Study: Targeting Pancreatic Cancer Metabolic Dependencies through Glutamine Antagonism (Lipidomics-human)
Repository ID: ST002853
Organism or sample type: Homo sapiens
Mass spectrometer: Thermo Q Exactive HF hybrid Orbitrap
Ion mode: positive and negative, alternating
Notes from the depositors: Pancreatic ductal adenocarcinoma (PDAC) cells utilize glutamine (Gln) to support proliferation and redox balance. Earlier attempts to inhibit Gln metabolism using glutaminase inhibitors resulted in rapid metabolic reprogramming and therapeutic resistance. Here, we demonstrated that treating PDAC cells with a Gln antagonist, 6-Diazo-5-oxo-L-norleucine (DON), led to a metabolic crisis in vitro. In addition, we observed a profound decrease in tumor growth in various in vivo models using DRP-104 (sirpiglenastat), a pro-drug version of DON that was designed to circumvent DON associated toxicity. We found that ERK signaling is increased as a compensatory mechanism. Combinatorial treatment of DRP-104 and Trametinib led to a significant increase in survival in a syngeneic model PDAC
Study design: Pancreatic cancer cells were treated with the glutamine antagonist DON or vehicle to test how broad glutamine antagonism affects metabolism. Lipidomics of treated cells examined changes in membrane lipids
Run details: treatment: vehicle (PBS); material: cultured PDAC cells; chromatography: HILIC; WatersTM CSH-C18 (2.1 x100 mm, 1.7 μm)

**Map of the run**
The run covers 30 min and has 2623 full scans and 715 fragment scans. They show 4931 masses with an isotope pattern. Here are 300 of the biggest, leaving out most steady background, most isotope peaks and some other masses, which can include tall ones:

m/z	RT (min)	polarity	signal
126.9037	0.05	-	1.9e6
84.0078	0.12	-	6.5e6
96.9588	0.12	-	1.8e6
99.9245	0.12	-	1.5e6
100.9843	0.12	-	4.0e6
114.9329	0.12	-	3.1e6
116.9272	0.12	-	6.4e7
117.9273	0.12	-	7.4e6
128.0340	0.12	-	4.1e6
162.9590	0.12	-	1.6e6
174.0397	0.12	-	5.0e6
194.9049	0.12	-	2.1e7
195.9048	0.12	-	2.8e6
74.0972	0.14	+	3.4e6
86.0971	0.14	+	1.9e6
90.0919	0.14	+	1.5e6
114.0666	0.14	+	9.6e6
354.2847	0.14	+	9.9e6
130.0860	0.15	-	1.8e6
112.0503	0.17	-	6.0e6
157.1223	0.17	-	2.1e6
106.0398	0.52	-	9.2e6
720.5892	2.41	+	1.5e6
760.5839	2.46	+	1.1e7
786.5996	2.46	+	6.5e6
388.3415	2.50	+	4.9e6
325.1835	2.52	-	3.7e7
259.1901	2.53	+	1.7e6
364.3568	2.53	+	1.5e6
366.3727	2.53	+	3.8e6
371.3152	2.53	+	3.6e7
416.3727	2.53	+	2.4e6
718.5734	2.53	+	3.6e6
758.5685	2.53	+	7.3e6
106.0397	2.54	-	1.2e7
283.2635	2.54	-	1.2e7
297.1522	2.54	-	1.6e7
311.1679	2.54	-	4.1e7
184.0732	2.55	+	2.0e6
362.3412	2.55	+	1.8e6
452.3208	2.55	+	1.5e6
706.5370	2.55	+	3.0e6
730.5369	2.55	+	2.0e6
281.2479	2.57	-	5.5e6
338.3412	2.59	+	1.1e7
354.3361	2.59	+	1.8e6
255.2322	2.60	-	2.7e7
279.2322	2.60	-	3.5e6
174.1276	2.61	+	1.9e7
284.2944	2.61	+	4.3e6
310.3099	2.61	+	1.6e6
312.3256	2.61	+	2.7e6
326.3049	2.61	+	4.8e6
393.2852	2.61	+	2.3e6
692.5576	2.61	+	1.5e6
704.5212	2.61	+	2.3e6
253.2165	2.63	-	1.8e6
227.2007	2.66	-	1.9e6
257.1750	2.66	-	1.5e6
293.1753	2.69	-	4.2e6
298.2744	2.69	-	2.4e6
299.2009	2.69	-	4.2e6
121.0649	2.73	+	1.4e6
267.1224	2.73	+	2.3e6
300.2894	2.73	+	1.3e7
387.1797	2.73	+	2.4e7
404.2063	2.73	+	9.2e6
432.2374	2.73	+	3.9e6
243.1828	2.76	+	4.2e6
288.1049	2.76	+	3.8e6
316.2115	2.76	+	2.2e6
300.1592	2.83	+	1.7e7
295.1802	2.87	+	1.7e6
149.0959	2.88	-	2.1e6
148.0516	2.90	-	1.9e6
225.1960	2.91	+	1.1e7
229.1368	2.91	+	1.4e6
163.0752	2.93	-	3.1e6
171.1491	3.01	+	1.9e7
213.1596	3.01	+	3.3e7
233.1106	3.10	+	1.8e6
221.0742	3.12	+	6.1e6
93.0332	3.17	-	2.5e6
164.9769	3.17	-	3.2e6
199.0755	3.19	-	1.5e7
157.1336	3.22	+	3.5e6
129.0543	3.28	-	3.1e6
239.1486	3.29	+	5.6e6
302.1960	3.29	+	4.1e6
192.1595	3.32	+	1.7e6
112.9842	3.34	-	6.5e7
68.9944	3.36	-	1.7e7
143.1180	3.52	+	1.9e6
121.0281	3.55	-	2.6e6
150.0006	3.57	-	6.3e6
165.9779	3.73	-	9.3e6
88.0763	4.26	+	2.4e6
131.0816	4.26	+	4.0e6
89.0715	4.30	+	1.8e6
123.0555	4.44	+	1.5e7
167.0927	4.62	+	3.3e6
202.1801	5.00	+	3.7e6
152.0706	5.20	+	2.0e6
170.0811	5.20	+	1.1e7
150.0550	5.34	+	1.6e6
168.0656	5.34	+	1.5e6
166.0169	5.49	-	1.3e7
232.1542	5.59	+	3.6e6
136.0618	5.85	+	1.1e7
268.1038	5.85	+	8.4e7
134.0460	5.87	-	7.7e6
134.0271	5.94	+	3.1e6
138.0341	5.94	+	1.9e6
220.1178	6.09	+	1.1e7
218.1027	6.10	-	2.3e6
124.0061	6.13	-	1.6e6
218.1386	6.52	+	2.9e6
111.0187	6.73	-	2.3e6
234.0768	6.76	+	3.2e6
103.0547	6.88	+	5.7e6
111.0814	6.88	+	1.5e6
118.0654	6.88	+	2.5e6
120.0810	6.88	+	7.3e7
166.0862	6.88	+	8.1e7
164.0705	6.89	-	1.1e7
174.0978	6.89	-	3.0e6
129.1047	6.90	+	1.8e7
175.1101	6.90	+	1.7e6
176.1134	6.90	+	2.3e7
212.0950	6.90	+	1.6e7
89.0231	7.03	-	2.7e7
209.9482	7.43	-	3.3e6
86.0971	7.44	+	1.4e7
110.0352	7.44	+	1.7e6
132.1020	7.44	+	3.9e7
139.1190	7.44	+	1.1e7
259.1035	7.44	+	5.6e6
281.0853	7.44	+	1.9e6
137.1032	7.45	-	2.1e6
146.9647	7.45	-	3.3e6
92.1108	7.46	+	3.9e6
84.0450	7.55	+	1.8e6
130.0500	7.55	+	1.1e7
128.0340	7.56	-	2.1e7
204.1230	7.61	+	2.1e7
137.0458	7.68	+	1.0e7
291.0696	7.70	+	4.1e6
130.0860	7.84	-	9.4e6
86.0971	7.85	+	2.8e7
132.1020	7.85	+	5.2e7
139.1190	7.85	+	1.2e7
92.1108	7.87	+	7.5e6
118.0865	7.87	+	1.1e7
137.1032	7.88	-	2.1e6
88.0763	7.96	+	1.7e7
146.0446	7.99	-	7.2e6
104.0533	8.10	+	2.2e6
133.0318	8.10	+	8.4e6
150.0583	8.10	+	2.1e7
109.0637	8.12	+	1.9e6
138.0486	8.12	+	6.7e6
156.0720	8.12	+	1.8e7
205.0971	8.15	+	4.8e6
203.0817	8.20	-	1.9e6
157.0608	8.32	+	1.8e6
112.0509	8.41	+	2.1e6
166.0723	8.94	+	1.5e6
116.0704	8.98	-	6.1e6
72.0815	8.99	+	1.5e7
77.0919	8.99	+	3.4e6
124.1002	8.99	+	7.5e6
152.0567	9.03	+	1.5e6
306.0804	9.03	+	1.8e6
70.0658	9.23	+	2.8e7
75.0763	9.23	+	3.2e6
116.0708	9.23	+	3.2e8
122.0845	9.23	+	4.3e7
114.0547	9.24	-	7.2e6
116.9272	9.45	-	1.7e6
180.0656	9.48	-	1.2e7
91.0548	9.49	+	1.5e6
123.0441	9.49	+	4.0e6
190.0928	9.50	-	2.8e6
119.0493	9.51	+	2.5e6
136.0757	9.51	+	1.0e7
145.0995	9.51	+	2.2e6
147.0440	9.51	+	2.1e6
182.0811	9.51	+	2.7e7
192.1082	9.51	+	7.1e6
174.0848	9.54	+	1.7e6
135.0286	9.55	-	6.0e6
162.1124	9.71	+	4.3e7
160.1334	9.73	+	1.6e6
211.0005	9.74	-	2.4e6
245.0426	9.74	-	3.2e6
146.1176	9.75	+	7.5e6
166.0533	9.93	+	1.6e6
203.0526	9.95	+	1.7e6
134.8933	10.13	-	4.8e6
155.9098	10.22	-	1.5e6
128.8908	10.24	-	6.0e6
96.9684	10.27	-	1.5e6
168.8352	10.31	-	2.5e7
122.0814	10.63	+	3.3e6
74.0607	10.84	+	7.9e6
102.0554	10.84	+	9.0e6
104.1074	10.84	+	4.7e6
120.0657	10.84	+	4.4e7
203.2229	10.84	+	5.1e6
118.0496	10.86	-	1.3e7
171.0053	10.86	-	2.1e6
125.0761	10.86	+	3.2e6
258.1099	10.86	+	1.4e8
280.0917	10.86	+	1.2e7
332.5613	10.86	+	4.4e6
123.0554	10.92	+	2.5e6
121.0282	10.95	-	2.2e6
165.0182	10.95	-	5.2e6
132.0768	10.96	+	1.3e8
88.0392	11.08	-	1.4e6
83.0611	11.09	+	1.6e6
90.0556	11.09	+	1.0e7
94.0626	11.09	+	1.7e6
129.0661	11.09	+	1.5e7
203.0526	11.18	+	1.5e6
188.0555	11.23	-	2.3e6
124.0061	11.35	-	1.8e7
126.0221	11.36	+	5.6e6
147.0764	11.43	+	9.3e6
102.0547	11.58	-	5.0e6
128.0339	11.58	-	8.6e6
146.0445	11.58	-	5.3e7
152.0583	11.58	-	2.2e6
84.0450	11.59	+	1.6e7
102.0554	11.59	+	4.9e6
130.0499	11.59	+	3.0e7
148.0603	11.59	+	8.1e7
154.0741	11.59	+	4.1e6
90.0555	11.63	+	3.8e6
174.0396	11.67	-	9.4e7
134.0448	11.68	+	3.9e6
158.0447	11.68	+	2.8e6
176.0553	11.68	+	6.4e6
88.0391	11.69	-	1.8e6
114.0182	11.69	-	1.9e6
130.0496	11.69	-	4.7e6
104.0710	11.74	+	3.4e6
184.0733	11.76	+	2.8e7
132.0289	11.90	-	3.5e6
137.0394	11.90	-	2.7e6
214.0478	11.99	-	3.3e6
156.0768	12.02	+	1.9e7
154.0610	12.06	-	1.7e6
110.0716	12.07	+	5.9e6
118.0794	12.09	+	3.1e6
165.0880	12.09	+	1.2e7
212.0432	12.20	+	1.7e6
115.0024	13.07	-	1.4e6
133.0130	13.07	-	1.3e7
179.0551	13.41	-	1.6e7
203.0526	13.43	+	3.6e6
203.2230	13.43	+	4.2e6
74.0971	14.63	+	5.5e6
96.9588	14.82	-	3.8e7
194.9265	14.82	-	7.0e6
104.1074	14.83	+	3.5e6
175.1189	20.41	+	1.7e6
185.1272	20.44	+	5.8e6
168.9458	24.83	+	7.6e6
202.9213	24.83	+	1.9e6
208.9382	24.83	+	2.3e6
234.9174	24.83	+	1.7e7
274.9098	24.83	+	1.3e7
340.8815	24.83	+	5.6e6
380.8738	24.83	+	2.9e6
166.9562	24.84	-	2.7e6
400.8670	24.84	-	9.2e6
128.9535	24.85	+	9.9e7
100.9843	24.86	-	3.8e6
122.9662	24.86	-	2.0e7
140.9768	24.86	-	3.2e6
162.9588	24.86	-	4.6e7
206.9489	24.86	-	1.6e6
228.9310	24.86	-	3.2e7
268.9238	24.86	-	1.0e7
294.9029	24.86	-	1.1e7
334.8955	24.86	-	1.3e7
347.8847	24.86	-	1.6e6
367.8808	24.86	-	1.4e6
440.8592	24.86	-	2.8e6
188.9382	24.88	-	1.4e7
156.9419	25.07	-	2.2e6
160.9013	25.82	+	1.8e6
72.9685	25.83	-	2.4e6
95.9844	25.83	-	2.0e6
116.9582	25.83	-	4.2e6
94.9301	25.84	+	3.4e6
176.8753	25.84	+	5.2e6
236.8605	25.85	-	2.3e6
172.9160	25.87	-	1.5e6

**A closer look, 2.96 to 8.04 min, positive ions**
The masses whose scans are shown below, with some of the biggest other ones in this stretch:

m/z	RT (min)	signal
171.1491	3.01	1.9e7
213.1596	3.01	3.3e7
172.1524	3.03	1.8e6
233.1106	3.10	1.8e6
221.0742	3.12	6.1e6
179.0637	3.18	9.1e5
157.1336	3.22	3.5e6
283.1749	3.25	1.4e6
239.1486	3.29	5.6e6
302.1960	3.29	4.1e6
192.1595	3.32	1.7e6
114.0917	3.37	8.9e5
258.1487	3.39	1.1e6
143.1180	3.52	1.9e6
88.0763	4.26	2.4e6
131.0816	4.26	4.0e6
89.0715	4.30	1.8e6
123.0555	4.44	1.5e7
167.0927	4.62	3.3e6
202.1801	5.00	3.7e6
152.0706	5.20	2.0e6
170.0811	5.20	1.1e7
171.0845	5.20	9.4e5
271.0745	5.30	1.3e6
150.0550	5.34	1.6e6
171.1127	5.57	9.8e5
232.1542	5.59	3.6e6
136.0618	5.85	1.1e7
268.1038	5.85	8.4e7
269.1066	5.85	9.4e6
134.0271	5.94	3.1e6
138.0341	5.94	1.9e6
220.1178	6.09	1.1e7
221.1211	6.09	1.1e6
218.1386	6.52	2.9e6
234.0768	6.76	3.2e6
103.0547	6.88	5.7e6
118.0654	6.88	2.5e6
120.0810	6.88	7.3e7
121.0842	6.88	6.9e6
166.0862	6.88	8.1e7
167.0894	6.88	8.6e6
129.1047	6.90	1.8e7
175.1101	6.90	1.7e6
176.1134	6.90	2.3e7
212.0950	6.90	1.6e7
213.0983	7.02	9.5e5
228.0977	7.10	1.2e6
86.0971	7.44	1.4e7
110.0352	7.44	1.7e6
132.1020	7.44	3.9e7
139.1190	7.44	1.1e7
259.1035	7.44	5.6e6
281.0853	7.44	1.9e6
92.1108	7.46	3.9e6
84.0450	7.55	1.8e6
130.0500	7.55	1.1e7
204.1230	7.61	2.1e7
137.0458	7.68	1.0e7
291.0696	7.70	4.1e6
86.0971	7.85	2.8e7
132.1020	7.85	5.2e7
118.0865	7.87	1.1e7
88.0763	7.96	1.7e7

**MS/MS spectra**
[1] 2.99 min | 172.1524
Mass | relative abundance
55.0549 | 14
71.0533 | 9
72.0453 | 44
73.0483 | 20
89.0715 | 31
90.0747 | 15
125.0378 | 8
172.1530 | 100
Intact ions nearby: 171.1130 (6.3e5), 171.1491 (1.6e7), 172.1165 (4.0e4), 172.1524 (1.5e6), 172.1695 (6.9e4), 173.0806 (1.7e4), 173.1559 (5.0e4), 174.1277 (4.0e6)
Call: Likely formula C9H18N2O ([M+H]+, ion C9H19N2O+). What was isolated is the M+1 isotope of that ion. Estimated probability 0.85.

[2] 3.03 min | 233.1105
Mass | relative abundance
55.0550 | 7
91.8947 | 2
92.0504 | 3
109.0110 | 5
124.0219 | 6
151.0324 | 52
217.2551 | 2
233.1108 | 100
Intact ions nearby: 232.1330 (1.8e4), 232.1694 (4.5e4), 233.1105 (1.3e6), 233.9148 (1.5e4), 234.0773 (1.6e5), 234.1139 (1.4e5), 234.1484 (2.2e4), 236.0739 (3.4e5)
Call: [M+H]+ of C13H16N2S, probably N-Cyclohexyl-1,3-benzothiazol-2-amine, c1ccc2sc(NC3CCCCC3)nc2c1. Estimated probability 0.77. Likely class: Benzothiazoles.
Candidates for C13H16N2S [M+H]+, with the chance of each:
- N-Cyclohexyl-1,3-benzothiazol-2-amine, c1ccc2sc(NC3CCCCC3)nc2c1: 77%
- none of these: 23%
Peak formulas, by exact mass:
- m/z 233.1108 C13H17N2S+ (precursor)
- m/z 151.0324 C7H7N2S+ loss of C6H10
- m/z 124.0219 C6H6NS+ loss of C7H11N
- m/z 109.0110 C6H5S+ loss of C7H12N2
- m/z 92.0504 C6H6N+ loss of C7H11NS
- m/z 55.0550 C4H7+ loss of C9H10N2S

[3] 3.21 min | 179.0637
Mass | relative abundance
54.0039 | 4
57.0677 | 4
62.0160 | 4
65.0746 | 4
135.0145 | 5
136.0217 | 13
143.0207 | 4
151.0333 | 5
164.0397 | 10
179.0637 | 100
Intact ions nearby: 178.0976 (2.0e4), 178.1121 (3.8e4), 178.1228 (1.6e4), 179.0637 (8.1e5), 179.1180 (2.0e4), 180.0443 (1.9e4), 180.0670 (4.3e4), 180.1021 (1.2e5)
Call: Ion formula probably C9H11N2S+. The call may need more than this one scan. Estimated probability 0.84.
Candidates, with the chance of each:
- N,N-dimethyl-1,3-benzothiazol-2-amine, CN(C)c1nc2ccccc2s1 as [M+H]+: 13%
- N,N-dimethyl-1,3-benzothiazol-1-ium-1-amine, CN(C)[s+]1cnc2ccccc21 as [M]+: 4%
- none of these: 83%
Peak formulas, by exact mass:
- m/z 179.0637 C9H11N2S+ (precursor)
- m/z 164.0397 C8H8N2S+•
- m/z 151.0333 C7H7N2S+ loss of C2H4
- m/z 136.0217 C7H6NS+ loss of C2H5N
- m/z 135.0145 C7H5NS+•

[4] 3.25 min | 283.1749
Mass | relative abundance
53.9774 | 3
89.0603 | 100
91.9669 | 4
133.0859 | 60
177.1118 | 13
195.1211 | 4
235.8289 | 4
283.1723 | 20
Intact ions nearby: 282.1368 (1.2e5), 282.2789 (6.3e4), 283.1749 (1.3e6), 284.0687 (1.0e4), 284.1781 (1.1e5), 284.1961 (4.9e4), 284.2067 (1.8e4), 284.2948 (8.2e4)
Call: [M+H]+ of C12H26O7, probably Hexaethylene glycol, OCCOCCOCCOCCOCCOCCO. Estimated probability 0.83. Likely class: Organooxygen compounds.
Candidates for C12H26O7 [M+H]+, with the chance of each:
- Hexaethylene glycol, OCCOCCOCCOCCOCCOCCO: 83%
- none of these: 17%
Peak formulas, by exact mass:
- m/z 177.1118 C8H17O4+ loss of C4H10O3
- m/z 133.0859 C6H13O3+ loss of C6H14O4
- m/z 89.0603 C4H9O2+ loss of C8H18O5

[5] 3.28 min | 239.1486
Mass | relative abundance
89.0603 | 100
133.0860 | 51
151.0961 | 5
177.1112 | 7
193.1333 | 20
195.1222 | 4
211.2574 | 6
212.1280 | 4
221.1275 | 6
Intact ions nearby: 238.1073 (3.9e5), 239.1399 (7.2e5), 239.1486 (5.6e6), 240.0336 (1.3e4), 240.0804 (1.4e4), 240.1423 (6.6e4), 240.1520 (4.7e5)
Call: [M+H]+ of C10H22O6; best candidate, uncertain: pentaethylene glycol, OCCOCCOCCOCCOCCO. This scan alone may not settle the call. Estimated probability 0.56.
Candidates for C10H22O6 [M+H]+, with the chance of each:
- pentaethylene glycol, OCCOCCOCCOCCOCCO: 56%
- none of these: 44%
Peak formulas, by exact mass:
- m/z 151.0961 C6H15O4+ loss of C4H8O2
- m/z 133.0860 C6H13O3+ loss of C4H10O3
- m/z 89.0603 C4H9O2+ loss of C6H14O4

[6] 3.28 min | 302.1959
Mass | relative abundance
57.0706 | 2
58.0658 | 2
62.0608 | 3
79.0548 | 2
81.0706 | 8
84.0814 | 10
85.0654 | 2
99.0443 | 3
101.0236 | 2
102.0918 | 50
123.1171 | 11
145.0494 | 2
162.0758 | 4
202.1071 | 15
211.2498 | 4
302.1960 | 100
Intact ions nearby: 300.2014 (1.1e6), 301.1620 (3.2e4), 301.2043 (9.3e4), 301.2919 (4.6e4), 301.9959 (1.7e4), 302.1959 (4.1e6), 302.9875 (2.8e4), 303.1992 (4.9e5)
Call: Tentatively CC1(C)CC(OC(=O)CCC(=O)O)CC(C)(C)N1CCO or a related isomer (C15H27NO5, [M+H]+). Estimated probability 0.50.
Peak formulas, by exact mass:
- m/z 302.1960 C15H28NO5+ (precursor)
- m/z 202.1071 C9H16NO4+ loss of C6H12O
- m/z 162.0758 C6H12NO4+ loss of C9H16O
- m/z 145.0494 C6H9O4+ loss of C9H19NO
- m/z 123.1171 C9H15+ loss of C6H13NO5
- m/z 102.0918 C5H12NO+
- m/z 101.0236 C4H5O3+
- m/z 99.0443 C5H7O2+
- m/z 84.0814 C5H10N+
- m/z 81.0706 C6H9+
- m/z 79.0548 C6H7+
- m/z 62.0608 C2H8NO+
- m/z 58.0658 C3H8N+

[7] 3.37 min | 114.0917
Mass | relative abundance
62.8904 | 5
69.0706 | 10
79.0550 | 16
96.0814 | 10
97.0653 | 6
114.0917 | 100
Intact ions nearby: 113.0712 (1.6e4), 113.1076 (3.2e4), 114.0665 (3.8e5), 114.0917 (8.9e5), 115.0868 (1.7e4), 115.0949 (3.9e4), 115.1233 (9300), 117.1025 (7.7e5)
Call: Likely formula C6H11NO ([M+H]+, ion C6H12NO+). Estimated probability 0.77.
Candidates, with the chance of each:
- Caprolactam, OC1=NCCCCC1 as [M+H]+: 32%
- Aminocaproic acid, NCCCCCC(=O)O as [M+H-H2O]+: 18%
- Cyclohexanone oxime, ON=C1CCCCC1 as [M+H]+: 4%
- none of these: 46%
Peak formulas, by exact mass:
- m/z 114.0917 C6H12NO+ (precursor)
- m/z 97.0653 C6H9O+ loss of NH3
- m/z 96.0814 C6H10N+ loss of H2O
- m/z 79.0550 C6H7+ loss of H2O + NH3
- m/z 69.0706 C5H9+ loss of CH3NO

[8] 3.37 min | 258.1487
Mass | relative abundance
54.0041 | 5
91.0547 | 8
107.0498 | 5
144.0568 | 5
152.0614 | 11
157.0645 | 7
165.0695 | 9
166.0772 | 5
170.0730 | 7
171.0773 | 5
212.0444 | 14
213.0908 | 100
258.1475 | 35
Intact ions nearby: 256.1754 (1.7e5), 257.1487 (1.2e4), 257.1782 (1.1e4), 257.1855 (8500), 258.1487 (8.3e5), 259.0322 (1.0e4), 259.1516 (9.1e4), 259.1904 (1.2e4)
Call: Ion formula probably C16H20NO2+. Estimated probability 0.79.
Peak formulas, by exact mass:
- m/z 258.1475 C16H20NO2+ (precursor)
- m/z 213.0908 C14H13O2+ loss of C2H7N
- m/z 165.0695 C13H9+
- m/z 157.0645 C11H9O+ loss of C5H11NO
- m/z 152.0614 C12H8+•
- m/z 107.0498 C7H7O+ loss of C9H13NO
- m/z 91.0547 C7H7+ loss of C9H13NO2

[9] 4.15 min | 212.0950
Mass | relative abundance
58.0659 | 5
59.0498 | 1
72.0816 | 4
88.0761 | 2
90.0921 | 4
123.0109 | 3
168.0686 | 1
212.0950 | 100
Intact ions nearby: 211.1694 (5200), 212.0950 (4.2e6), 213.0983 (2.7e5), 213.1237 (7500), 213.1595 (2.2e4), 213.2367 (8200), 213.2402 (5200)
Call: Ion formula C7H18NO4S+; adduct and structure open. Estimated probability 1.00. Likely class: Organic sulfonic acids and derivatives.
Peak formulas, by exact mass:
- m/z 212.0950 C7H18NO4S+ (precursor)
- m/z 168.0686 C5H14NO3S+ loss of C2H4O
- m/z 123.0109 C3H7O3S+ loss of C4H11NO
- m/z 90.0921 C4H12NO+ loss of C3H6O3S
- m/z 88.0761 C4H10NO+ loss of C3H8O3S
- m/z 72.0816 C4H10N+ loss of C3H8O4S
- m/z 59.0498 C3H7O+ loss of C4H11NO3S
- m/z 58.0659 C3H8N+ loss of C4H10O4S

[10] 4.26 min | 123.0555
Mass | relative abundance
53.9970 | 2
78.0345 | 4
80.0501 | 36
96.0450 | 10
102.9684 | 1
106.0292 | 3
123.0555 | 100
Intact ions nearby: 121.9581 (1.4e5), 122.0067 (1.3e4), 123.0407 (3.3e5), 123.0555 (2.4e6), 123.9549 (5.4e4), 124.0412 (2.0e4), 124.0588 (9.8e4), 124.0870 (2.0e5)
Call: [M+H]+ of C6H6N2O, probably Nicotinamide, NC(=O)c1cccnc1. Estimated probability 0.89. Likely class: Pyridines and derivatives.
Candidates for C6H6N2O [M+H]+, with the chance of each:
- Nicotinamide, NC(=O)c1cccnc1: 89%
- none of these: 11%
Peak formulas, by exact mass:
- m/z 123.0555 C6H7N2O+ (precursor)
- m/z 106.0292 C6H4NO+ loss of NH3
- m/z 96.0450 C5H6NO+ loss of HCN
- m/z 80.0501 C5H6N+ loss of HNCO
- m/z 78.0345 C5H4N+ loss of CH3NO
- m/z 53.9970 C2NO+ loss of C4H7N

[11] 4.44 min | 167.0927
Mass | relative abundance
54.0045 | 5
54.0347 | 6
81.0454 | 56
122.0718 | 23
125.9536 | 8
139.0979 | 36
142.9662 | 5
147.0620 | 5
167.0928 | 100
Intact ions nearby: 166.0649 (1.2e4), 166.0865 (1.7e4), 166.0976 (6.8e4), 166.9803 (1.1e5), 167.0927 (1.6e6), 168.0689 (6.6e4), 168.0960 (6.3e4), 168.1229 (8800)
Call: [M+H]+ of C7H10N4O; best candidate, uncertain: 4-amino-5-formamidomethyl-2-methylpyrimidine, Cc1ncc(CNC=O)c(N)n1. Estimated probability 0.64. Likely class: Diazines.
Candidates for C7H10N4O [M+H]+, with the chance of each:
- 4-amino-5-formamidomethyl-2-methylpyrimidine, Cc1ncc(CNC=O)c(N)n1: 64%
- none of these: 36%
Peak formulas, by exact mass:
- m/z 167.0928 C7H11N4O+ (precursor)
- m/z 139.0979 C6H11N4+ loss of CO
- m/z 122.0718 C6H8N3+ loss of CH3NO
- m/z 81.0454 C4H5N2+ loss of C3H6N2O
- m/z 54.0347 C3H4N+ loss of C4H7N3O

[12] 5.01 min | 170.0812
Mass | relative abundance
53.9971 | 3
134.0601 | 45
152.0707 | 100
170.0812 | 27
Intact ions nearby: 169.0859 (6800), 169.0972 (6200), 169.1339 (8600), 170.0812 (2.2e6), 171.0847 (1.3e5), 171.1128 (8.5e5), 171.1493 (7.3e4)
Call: [M+H]+ of C8H11NO3, probably pyridoxine, Cc1ncc(CO)c(CO)c1O. Estimated probability 0.88. Likely class: Pyridines and derivatives.
Candidates for C8H11NO3 [M+H]+, with the chance of each:
- pyridoxine, Cc1ncc(CO)c(CO)c1O: 88%
- none of these: 12%
Peak formulas, by exact mass:
- m/z 170.0812 C8H12NO3+ (precursor)
- m/z 152.0707 C8H10NO2+ loss of H2O
- m/z 134.0601 C8H8NO+ loss of 2 H2O

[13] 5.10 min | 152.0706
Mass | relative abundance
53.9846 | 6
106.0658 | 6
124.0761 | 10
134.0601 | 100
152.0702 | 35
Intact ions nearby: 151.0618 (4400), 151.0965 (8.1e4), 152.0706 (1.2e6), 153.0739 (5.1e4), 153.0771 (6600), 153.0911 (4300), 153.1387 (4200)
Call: Elutes with scan 12, and together they fit one molecule, C8H11NO3, as [M+H]+ there and [M+H-H2O]+ here. So this ion is probably C8H10NO2+.
Candidates, with the chance of each:
- N-Methylanthranilic Acid, CNc1ccccc1C(=O)O as [M+H]+: 27%
- pyridoxine, Cc1ncc(CO)c(CO)c1O as [M+H-H2O]+: 6%
- 2-Amino-3-methylbenzoic acid, Cc1cccc(C(=O)O)c1N as [M+H]+: 3%
- none of these: 64%
Peak formulas, by exact mass:
- m/z 152.0702 C8H10NO2+ (precursor)
- m/z 134.0601 C8H8NO+ loss of H2O
- m/z 124.0761 C7H10NO+ loss of CO
- m/z 106.0658 C7H8N+ loss of CH2O2

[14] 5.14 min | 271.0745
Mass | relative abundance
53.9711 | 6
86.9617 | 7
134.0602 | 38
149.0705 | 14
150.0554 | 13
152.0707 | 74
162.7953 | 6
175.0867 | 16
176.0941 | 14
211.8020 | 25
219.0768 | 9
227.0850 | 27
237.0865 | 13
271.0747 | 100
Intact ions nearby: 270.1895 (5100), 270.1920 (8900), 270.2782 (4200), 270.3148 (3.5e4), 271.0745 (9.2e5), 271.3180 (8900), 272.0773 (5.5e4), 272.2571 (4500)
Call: [M+H]+ of C11H14N2O4S; best candidate, uncertain: Cc1ncc(CO)c(C2NC(C(=O)O)CS2)c1O. Estimated probability 0.54.
Candidates for C11H14N2O4S [M+H]+, with the chance of each:
- Cc1ncc(CO)c(C2NC(C(=O)O)CS2)c1O: 54%
- Cc1ncc(CO)c(C=NC(CS)C(=O)O)c1O (in silico): 7%
- none of these: 39%
Peak formulas, by exact mass:
- m/z 271.0747 C11H15N2O4S+ (precursor)
- m/z 227.0850 C10H15N2O2S+ loss of CO2
- m/z 219.0768 C11H11N2O3+
- m/z 176.0941 C10H12N2O+•
- m/z 175.0867 C10H11N2O+ loss of CH4O3S
- m/z 152.0707 C8H10NO2+ loss of C3H5NO2S
- m/z 150.0554 C8H8NO2+ loss of C3H7NO2S
- m/z 149.0705 C8H9N2O+ loss of C3H6O3S
- m/z 134.0602 C8H8NO+ loss of C3H7NO3S

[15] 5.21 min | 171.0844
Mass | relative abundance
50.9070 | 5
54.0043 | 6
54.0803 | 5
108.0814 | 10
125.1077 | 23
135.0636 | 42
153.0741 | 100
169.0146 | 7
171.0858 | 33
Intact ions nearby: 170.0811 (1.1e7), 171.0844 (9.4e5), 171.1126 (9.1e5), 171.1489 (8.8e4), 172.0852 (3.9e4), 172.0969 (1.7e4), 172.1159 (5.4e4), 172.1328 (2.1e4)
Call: Precursor loses H2O to 153.0741, 2 H2O to 135.0636. Formula: undetermined. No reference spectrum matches. The spectrum may be mixed.

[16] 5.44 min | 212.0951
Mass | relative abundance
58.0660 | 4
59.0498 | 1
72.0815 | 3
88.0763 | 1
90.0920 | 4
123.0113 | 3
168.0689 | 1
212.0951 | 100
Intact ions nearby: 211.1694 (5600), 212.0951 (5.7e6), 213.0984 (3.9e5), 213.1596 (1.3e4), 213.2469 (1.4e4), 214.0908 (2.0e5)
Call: Ion formula C7H18NO4S+; adduct and structure open. Estimated probability 1.00. Likely class: Organic sulfonic acids and derivatives.
Peak formulas, by exact mass:
- m/z 212.0951 C7H18NO4S+ (precursor)
- m/z 168.0689 C5H14NO3S+ loss of C2H4O
- m/z 123.0113 C3H7O3S+ loss of C4H11NO
- m/z 90.0920 C4H12NO+ loss of C3H6O3S
- m/z 88.0763 C4H10NO+ loss of C3H8O3S
- m/z 72.0815 C4H10N+ loss of C3H8O4S
- m/z 59.0498 C3H7O+ loss of C4H11NO3S
- m/z 58.0660 C3H8N+ loss of C4H10O4S

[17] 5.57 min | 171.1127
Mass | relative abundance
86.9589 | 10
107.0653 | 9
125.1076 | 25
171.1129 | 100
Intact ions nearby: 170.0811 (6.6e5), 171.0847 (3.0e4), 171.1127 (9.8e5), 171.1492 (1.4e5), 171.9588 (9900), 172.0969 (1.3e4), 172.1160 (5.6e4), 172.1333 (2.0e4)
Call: Likely formula C8H14N2O2 ([M+H]+, ion C8H15N2O2+). Estimated probability 0.77. Likely class: Carboxylic acids and derivatives.
Candidates for C8H14N2O2 [M+H]+, with the chance of each:
- O=C(O)C1NCCN2CCCC12: 7%
- dimethyl hex-3-enediimidate, COC(=N)CC=CCC(=N)OC: 5%
- none of these: 88%
Peak formulas, by exact mass:
- m/z 171.1129 C8H15N2O2+ (precursor)
- m/z 125.1076 C7H13N2+ loss of CH2O2

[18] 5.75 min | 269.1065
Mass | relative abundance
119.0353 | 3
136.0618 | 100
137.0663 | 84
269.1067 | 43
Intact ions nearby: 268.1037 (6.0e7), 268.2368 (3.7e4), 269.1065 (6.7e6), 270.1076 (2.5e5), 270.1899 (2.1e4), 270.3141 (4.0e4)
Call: Ion formula C10H14N5O4+; adduct and structure open. What was isolated is the M+1 isotope of that ion. Estimated probability 0.95.

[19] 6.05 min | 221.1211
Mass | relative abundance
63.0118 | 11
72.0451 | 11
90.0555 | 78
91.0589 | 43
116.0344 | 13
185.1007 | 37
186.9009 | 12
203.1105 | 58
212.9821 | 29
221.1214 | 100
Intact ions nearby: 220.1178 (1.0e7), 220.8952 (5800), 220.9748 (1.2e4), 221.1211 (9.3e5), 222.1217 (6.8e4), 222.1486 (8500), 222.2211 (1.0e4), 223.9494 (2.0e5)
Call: Precursor loses H2O to 203.1105, 2 H2O to 185.1007. Formula: undetermined. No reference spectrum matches.

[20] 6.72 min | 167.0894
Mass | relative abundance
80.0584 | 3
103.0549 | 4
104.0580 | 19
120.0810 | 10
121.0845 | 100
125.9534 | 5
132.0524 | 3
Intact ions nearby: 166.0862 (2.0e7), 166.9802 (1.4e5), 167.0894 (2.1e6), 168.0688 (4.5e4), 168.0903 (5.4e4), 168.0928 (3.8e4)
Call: Ion formula C9H12NO2+; adduct and structure open. What was isolated is the M+1 isotope of that ion.

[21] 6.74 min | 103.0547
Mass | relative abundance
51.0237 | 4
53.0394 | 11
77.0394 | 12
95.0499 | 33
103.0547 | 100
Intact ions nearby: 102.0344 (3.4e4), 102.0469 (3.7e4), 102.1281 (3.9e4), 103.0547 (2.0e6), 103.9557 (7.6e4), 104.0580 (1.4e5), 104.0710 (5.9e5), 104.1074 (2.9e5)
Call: Ion formula C8H7+; adduct and structure open.

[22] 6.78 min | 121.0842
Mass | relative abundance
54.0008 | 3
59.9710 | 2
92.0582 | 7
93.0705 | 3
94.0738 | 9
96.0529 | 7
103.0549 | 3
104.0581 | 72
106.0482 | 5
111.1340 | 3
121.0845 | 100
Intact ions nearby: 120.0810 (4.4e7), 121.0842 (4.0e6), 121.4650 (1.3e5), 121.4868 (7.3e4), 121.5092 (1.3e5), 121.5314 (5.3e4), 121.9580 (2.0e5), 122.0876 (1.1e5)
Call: Ion formula probably C8H10N+. What was isolated is the M+1 isotope of that ion.

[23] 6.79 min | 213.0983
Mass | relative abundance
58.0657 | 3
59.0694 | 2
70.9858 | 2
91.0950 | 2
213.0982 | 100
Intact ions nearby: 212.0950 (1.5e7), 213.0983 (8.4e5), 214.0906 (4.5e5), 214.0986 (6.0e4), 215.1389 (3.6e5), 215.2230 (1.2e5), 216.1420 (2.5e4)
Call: Ion formula C7H18NO4S+; adduct and structure open. What was isolated is the M+1 isotope of that ion.

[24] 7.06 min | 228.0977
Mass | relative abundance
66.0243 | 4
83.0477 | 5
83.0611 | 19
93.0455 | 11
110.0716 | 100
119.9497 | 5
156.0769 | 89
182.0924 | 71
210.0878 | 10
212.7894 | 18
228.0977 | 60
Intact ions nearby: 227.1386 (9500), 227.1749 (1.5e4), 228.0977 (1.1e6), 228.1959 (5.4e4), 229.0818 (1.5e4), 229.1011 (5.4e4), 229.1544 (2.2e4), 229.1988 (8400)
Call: [M+H]+ of C9H13N3O4; probably 2-(1-carboxyethylamino)-3-(1H-imidazol-5-yl)propanoic acid, CC(NC(Cc1cnc[nH]1)C(=O)O)C(=O)O or a near isomer. Estimated probability 0.79. Likely class: Carboxylic acids and derivatives.
Peak formulas, by exact mass:
- m/z 228.0977 C9H14N3O4+ (precursor)
- m/z 210.0878 C9H12N3O3+ loss of H2O
- m/z 182.0924 C8H12N3O2+ loss of CH2O2
- m/z 156.0769 C6H10N3O2+ loss of C3H4O2
- m/z 110.0716 C5H8N3+ loss of C4H6O4
- m/z 93.0455 C5H5N2+ loss of C4H9NO4
- m/z 83.0611 C4H7N2+ loss of C5H7NO4

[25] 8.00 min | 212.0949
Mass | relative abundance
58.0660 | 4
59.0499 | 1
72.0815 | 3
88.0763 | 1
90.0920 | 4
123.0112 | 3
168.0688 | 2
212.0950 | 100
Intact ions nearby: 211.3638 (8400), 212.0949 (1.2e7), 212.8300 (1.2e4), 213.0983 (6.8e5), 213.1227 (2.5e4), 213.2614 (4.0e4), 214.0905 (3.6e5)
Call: Ion formula C7H18NO4S+; adduct and structure open. Estimated probability 1.00.
Peak formulas, by exact mass:
- m/z 212.0950 C7H18NO4S+ (precursor)
- m/z 168.0688 C5H14NO3S+ loss of C2H4O
- m/z 123.0112 C3H7O3S+ loss of C4H11NO
- m/z 90.0920 C4H12NO+ loss of C3H6O3S
- m/z 88.0763 C4H10NO+ loss of C3H8O3S
- m/z 72.0815 C4H10N+ loss of C3H8O4S
- m/z 59.0499 C3H7O+ loss of C4H11NO3S
- m/z 58.0660 C3H8N+ loss of C4H10O4S

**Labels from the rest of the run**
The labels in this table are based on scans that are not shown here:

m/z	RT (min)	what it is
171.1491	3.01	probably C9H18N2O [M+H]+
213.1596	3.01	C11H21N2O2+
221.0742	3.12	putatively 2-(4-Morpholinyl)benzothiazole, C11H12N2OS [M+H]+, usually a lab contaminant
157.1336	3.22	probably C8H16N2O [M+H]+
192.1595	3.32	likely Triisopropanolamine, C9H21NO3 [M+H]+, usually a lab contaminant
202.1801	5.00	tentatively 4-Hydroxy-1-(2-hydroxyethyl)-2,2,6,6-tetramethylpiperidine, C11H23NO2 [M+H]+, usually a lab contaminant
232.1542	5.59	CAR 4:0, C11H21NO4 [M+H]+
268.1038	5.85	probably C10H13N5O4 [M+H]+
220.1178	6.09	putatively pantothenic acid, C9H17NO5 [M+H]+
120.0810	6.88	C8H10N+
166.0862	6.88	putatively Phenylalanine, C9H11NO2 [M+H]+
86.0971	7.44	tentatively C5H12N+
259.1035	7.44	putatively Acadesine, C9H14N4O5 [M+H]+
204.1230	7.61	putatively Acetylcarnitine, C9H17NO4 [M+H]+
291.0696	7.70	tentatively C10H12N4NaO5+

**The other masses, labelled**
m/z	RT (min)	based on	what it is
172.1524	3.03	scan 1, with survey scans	probably an isotope peak of 171.1491
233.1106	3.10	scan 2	likely N-Cyclohexyl-1,3-benzothiazol-2-amine, C13H16N2S [M+H]+, usually a lab contaminant
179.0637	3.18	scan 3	tentatively C9H11N2S+
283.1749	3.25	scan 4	likely Hexaethylene glycol, C12H26O7 [M+H]+, usually a lab contaminant
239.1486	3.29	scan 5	tentatively pentaethylene glycol, C10H22O6 [M+H]+, usually a lab contaminant
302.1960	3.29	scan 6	tentatively CC1(C)CC(OC(=O)CCC(=O)O)CC(C)(C)N1CCO or an isomer, C15H27NO5 [M+H]+, usually a lab contaminant
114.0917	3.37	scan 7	probably C6H11NO [M+H]+
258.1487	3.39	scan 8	tentatively C16H20NO2+
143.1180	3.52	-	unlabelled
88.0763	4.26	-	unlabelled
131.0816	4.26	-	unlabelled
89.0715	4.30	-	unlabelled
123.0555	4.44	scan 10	likely Nicotinamide, C6H6N2O [M+H]+
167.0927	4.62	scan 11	tentatively 4-amino-5-formamidomethyl-2-methylpyrimidine, C7H10N4O [M+H]+
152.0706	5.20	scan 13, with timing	probably [M+H-H2O]+ of the molecule that gives 170.0811 (likely pyridoxine)
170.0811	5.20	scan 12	likely pyridoxine, C8H11NO3 [M+H]+
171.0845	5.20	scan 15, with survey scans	probably an isotope peak of 170.0811
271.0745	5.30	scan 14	tentatively Cc1ncc(CO)c(C2NC(C(=O)O)CS2)c1O, C11H14N2O4S [M+H]+
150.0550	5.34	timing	probably an in-source fragment of the molecule that gives 271.0745 (tentatively Cc1ncc(CO)c(C2NC(C(=O)O)CS2)c1O)
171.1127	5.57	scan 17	probably C8H14N2O2 [M+H]+
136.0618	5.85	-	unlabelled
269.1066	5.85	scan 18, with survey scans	probably an isotope peak of 268.1038
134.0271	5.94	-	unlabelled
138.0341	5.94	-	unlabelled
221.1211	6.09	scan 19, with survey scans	probably an isotope peak of 220.1178
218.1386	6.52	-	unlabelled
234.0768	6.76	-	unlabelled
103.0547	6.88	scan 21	probably C8H7+
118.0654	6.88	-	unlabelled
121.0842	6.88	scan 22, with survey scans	probably an isotope peak of 120.0810
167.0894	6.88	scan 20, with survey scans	probably an isotope peak of 166.0862
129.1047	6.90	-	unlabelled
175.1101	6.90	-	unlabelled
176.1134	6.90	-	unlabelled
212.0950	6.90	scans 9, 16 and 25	C7H18NO4S+
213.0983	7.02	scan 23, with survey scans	probably an isotope peak of 212.0950
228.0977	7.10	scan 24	likely 2-(1-carboxyethylamino)-3-(1H-imidazol-5-yl)propanoic acid or an isomer, C9H13N3O4 [M+H]+
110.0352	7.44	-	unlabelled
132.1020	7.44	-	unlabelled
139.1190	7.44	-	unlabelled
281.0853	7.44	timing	probably [M+Na]+ of the molecule that gives 259.1035 (putatively Acadesine)
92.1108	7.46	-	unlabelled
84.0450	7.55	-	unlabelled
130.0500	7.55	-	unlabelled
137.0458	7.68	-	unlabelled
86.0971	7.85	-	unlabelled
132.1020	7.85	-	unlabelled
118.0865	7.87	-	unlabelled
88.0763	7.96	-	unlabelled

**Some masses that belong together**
- At 5.20 min, 2 masses probably come from one molecule, likely pyridoxine (C8H11NO3): 170.0811 [M+H]+ and 152.0706 [M+H-H2O]+.
- At 5.30 min, 2 masses probably come from one molecule, tentatively Cc1ncc(CO)c(C2NC(C(=O)O)CS2)c1O (C11H14N2O4S): 271.0745 [M+H]+ and 150.0550 fragment.
- At 7.44 min, 2 masses probably come from one molecule, putatively Acadesine (C9H14N4O5): 259.1035 [M+H]+ and 281.0853 [M+Na]+.